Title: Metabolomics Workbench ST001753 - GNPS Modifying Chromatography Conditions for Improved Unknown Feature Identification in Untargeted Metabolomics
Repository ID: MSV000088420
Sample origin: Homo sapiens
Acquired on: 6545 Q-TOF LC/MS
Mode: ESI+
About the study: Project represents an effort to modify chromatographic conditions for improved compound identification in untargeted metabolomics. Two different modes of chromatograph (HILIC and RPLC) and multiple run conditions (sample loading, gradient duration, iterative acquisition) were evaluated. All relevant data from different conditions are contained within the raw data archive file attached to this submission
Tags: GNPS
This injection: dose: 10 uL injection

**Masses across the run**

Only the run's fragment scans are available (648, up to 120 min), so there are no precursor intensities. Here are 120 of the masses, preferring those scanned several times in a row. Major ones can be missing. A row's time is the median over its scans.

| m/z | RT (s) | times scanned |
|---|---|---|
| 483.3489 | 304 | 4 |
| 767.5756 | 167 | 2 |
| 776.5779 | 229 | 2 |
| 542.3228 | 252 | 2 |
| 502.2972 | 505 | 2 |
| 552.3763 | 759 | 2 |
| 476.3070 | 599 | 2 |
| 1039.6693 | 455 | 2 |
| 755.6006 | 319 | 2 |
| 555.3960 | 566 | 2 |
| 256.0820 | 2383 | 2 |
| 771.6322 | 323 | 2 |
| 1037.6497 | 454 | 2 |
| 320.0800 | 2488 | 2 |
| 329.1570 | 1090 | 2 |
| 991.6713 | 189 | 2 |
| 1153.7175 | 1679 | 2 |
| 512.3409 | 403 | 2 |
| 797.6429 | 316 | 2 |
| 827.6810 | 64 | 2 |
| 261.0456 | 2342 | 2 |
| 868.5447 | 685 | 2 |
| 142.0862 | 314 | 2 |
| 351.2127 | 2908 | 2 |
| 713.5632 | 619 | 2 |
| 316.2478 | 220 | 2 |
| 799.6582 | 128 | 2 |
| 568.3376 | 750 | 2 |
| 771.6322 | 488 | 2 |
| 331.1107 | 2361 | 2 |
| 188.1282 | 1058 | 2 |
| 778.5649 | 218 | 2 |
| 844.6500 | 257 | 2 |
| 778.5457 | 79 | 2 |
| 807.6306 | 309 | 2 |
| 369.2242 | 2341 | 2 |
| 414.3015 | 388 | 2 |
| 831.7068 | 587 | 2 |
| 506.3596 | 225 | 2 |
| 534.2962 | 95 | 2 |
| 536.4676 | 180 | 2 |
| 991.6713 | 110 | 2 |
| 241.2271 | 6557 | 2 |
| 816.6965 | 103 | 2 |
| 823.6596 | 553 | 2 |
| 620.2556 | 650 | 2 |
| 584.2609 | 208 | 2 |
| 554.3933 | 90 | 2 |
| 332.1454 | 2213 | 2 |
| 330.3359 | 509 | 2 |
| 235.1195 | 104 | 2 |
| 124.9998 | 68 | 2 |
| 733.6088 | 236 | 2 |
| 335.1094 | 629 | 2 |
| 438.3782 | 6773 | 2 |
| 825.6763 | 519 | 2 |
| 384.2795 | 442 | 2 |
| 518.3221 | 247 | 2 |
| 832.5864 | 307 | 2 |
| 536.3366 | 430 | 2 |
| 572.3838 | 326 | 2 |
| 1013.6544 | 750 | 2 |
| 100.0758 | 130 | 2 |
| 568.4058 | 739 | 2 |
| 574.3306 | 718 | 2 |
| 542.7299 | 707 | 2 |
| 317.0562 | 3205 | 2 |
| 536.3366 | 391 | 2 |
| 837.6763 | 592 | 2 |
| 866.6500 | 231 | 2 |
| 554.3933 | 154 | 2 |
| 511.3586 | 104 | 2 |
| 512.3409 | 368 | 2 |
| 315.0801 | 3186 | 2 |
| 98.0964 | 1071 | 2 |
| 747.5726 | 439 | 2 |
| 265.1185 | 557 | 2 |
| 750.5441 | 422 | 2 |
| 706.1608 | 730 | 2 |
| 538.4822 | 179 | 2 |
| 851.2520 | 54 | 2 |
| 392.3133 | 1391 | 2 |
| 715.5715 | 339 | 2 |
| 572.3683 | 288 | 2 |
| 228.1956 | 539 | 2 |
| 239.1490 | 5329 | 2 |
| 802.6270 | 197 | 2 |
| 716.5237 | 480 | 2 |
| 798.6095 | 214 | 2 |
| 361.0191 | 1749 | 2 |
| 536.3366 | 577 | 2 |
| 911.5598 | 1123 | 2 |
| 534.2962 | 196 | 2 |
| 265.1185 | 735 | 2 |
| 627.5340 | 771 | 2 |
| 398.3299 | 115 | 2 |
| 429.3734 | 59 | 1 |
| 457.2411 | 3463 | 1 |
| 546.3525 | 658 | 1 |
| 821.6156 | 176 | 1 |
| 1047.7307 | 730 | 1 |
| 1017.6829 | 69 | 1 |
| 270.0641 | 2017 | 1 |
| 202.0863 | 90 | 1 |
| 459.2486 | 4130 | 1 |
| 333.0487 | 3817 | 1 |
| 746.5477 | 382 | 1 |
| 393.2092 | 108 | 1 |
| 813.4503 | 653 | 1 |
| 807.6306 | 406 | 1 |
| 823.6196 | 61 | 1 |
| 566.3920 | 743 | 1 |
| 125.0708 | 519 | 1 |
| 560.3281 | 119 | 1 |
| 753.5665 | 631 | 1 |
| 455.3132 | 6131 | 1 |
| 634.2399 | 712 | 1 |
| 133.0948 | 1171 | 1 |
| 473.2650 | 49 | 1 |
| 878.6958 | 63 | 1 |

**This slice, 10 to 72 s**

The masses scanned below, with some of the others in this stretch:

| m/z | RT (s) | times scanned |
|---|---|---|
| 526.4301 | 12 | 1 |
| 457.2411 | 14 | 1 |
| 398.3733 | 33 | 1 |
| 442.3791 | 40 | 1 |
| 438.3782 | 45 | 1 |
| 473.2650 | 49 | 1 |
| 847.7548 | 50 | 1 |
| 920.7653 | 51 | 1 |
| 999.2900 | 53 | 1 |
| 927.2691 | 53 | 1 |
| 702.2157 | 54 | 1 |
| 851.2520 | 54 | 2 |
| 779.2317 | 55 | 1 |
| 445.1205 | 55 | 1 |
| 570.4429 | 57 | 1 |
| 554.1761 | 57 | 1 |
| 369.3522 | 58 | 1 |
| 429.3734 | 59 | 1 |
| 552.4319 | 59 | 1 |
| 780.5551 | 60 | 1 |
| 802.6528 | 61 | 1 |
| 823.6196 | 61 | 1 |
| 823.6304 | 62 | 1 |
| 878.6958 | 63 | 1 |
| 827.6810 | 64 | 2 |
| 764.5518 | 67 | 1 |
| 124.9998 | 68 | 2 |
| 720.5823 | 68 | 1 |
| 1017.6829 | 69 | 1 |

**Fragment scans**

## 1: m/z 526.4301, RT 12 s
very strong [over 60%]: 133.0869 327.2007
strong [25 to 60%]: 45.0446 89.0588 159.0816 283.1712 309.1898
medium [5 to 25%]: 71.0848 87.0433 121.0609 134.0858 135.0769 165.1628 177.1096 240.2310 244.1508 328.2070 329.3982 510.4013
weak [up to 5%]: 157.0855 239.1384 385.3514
Best ion formula, uncertain: C27H60NO8+. The call may need more than this one scan.
Fragment ions: m/z 510.4013 C26H56NO8+ (CH4 lost) | m/z 327.2007 C14H31O8+ | m/z 240.2310 C15H30NO+ | m/z 165.1628 C12H21+ | m/z 87.0433 C4H7O2+ | m/z 71.0848 C5H11+

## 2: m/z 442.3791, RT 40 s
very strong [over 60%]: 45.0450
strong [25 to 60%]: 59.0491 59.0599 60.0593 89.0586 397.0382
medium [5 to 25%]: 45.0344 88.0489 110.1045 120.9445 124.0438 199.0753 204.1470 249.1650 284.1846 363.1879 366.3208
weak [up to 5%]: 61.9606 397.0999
Fragments with one fitting formula: 89.0586 C4H9O2+, 59.0599 C2H7N2+, 59.0491 C3H7O+, 45.0344 C2H5O+. Commonly read as 89.0586 (polyethylene glycol unit), though other structures fit. No formula scored well. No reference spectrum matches.

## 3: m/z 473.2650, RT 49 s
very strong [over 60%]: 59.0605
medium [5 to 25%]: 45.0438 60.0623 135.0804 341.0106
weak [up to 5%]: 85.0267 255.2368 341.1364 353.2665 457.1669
Fragments with one fitting formula: 59.0605 C2H7N2+. Formula candidates: C26H37N2O6+, score 0.18. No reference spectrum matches.

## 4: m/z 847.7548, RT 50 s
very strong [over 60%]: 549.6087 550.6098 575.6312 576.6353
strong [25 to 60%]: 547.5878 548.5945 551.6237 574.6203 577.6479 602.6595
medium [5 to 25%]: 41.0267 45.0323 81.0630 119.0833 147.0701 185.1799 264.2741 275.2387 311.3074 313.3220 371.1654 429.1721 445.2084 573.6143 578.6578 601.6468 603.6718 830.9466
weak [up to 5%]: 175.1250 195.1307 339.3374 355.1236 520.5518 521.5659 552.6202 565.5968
Best ion formula, uncertain: C53H100NO6+. The selected precursor is its M+1 isotope peak.

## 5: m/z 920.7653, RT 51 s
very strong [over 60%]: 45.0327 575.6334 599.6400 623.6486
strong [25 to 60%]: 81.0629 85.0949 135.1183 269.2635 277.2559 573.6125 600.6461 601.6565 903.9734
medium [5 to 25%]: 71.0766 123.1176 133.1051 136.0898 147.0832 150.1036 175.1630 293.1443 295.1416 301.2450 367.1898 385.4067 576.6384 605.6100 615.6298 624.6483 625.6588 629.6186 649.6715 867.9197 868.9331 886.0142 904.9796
Best ion formula, uncertain: C59H102NO6+.

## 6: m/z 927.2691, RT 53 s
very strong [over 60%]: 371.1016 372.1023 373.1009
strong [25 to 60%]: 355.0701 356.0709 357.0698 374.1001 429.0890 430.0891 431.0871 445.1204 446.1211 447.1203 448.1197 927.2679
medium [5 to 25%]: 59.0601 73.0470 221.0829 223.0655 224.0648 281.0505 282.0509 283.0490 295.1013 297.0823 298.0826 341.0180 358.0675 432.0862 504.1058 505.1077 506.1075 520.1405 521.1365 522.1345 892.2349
Neutral losses: H2O + NH3 to 892.2349. Fragments with one fitting formula: 59.0601 C2H7N2+. No formula scored well. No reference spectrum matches.

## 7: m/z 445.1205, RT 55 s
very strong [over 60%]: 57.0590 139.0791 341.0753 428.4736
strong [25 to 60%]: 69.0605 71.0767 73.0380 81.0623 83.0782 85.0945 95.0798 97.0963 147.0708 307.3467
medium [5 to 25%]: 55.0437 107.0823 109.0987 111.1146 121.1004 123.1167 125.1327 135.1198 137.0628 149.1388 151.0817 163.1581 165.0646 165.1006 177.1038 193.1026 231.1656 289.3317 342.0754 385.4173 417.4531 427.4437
Fragments with one fitting formula: 149.1388 C5H17N4O+, 125.1327 C9H17+, 123.1167 C9H15+. No formula scored well. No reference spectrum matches.

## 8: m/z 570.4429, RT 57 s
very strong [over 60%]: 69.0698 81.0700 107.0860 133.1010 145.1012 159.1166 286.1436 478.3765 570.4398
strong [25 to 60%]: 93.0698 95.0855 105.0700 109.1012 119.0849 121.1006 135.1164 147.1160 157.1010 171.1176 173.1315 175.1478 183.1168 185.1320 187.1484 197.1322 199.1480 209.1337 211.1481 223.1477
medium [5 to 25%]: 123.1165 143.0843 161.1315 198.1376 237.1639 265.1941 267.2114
Fragments with one fitting formula: 171.1176 C13H15+, 159.1166 C12H15+, 157.1010 C12H13+, 145.1012 C11H13+, 135.1164 C10H15+, 133.1010 C10H13+, 123.1165 C9H15+, 121.1006 C9H13+, 119.0849 C9H11+, 109.1012 C8H13+, 107.0860 C8H11+, 105.0700 C8H9+, 95.0855 C7H11+, 93.0698 C7H9+, 81.0700 C6H9+, 69.0698 C5H9+. No formula scored well. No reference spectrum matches.

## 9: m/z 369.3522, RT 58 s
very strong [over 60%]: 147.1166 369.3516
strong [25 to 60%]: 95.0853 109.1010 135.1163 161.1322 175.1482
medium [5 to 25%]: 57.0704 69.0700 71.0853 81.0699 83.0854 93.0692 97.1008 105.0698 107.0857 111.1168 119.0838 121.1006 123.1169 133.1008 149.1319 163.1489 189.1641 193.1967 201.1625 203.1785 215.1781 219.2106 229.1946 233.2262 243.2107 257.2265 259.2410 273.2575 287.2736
Ion formula C27H45+; adduct and structure open. Likely class: Steroids and steroid derivatives.
Fragment ions: m/z 369.3516 C27H45+ (precursor) | m/z 287.2736 C21H35+ (C6H10 lost) | m/z 273.2575 C20H33+ (C7H12 lost) | m/z 259.2410 C19H31+ | m/z 257.2265 C19H29+ | m/z 243.2107 C18H27+ | m/z 233.2262 C17H29+ | m/z 229.1946 C17H25+ | m/z 219.2106 C16H27+ | m/z 215.1781 C16H23+ | m/z 203.1785 C15H23+ | m/z 201.1625 C15H21+ | m/z 189.1641 C14H21+ | m/z 175.1482 C13H19+ | m/z 163.1489 C12H19+ | m/z 161.1322 C12H17+ | m/z 149.1319 C11H17+ | m/z 147.1166 C11H15+ | m/z 135.1163 C10H15+ | m/z 133.1008 C10H13+ | m/z 123.1169 C9H15+ | m/z 121.1006 C9H13+ | m/z 111.1168 C8H15+ | m/z 109.1010 C8H13+ | m/z 107.0857 C8H11+ | m/z 105.0698 C8H9+ | m/z 97.1008 C7H13+ | m/z 95.0853 C7H11+ | m/z 93.0692 C7H9+ | m/z 83.0854 C6H11+ | m/z 81.0699 C6H9+ | m/z 71.0853 C5H11+ | m/z 69.0700 C5H9+ | m/z 57.0704 C4H9+

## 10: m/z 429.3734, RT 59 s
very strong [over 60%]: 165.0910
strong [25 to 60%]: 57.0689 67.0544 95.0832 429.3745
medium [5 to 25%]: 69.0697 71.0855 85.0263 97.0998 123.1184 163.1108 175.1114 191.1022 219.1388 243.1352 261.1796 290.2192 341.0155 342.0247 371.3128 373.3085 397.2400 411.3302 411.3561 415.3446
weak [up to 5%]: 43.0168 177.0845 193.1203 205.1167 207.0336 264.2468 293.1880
Ion formula C29H49O2+; adduct and structure open.
Fragment ions: m/z 429.3745 C29H49O2+ (precursor) | m/z 373.3085 C25H41O2+ (C4H8 lost) | m/z 219.1388 C14H19O2+ | m/z 175.1114 C12H15O+ | m/z 165.0910 C10H13O2+ | m/z 163.1108 C11H15O+ | m/z 97.0998 C7H13+ | m/z 71.0855 C5H11+ | m/z 69.0697 C5H9+ | m/z 67.0544 C5H7+ | m/z 57.0689 C4H9+ | m/z 43.0168 C2H3O+

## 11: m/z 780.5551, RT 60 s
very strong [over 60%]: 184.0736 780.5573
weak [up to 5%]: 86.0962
Ion C44H79NO8P+, likely [M+H]+ of C44H78NO8P; structure open. Likely class: Glycerophospholipids.

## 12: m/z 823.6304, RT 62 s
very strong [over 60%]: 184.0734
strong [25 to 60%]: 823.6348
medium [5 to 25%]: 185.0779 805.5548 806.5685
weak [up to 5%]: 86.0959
Best ion formula, uncertain: C47H88N2O7P+. A better scan would help confirm this.

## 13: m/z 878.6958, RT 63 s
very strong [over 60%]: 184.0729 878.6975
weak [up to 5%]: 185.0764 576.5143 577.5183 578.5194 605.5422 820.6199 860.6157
ether phosphatidylcholine; PC O-44:5; C52H96NO7P; [M+H]+.
Fragment ions: m/z 878.6975 C52H97NO7P+ (precursor) | m/z 820.6199 C48H87NO7P+ (C4H10 lost)

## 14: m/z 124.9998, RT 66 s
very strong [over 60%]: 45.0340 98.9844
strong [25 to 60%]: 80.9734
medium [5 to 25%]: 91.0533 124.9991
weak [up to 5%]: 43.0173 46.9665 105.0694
Ion C2H6O4P+, likely [M+H]+ of C2H5O4P; structure open.
Structure candidates, most likely first: O=P1(O)OCCO1 as [M+H]+, p=39% | 2-Hydroxyethyl phosphate, O=P(O)(O)OCCO as [M+H-H2O]+, p=8% | none of these, p=53%
Fragment ions: m/z 124.9991 C2H6O4P+ (precursor) | m/z 98.9844 H4O4P+ (C2H2 lost) | m/z 80.9734 H2O3P+ (C2H4O lost) | m/z 45.0340 C2H5O+ (HPO3 lost)

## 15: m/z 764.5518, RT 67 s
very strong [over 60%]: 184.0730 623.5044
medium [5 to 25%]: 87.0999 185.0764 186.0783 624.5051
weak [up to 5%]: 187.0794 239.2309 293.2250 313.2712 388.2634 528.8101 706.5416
Best ion formula, uncertain: C42H80NNaO7P+. Another ion of the same compound would help confirm this.
Fragment ions: m/z 313.2712 C19H37O3+

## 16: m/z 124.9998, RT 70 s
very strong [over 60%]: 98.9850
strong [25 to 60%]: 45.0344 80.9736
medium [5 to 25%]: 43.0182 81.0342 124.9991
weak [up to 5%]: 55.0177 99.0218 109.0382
Ion C2H6O4P+, likely [M+H]+ of C2H5O4P; structure open.
Structure candidates, most likely first: O=P1(O)OCCO1 as [M+H]+, p=39% | 2-Hydroxyethyl phosphate, O=P(O)(O)OCCO as [M+H-H2O]+, p=8% | none of these, p=53%
Fragment ions: m/z 124.9991 C2H6O4P+ (precursor) | m/z 98.9850 H4O4P+ (C2H2 lost) | m/z 80.9736 H2O3P+ (C2H4O lost) | m/z 45.0344 C2H5O+ (HPO3 lost) | m/z 43.0182 C2H3O+ (H3O3P lost)

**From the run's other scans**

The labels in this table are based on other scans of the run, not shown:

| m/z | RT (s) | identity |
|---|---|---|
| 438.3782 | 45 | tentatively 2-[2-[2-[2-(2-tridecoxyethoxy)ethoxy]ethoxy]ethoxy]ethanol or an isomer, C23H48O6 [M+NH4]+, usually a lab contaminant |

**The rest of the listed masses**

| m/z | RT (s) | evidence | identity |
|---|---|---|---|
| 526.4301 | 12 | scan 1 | tentatively C27H60NO8+ |
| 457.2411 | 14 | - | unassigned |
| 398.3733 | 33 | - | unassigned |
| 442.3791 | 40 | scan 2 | unassigned |
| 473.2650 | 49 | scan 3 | unassigned |
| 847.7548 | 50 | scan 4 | perhaps an isotope peak of C53H100NO6+ |
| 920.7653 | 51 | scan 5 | tentatively C59H102NO6+ |
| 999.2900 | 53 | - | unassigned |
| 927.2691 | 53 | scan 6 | unassigned |
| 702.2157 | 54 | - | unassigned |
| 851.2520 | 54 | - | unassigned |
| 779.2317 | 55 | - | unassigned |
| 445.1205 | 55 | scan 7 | unassigned |
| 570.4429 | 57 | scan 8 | unassigned |
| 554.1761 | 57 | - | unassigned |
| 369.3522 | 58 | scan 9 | C27H45+ |
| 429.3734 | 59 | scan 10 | C29H49O2+ |
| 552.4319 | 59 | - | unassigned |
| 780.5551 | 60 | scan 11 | probably C44H78NO8P [M+H]+ |
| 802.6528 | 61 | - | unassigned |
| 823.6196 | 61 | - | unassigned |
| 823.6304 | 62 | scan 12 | tentatively C47H88N2O7P+ |
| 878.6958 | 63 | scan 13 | PC O-44:5, C52H96NO7P [M+H]+ |
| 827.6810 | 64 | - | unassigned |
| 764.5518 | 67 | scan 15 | tentatively C42H80NNaO7P+ |
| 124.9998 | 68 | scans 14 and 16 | probably C2H5O4P [M+H]+ |
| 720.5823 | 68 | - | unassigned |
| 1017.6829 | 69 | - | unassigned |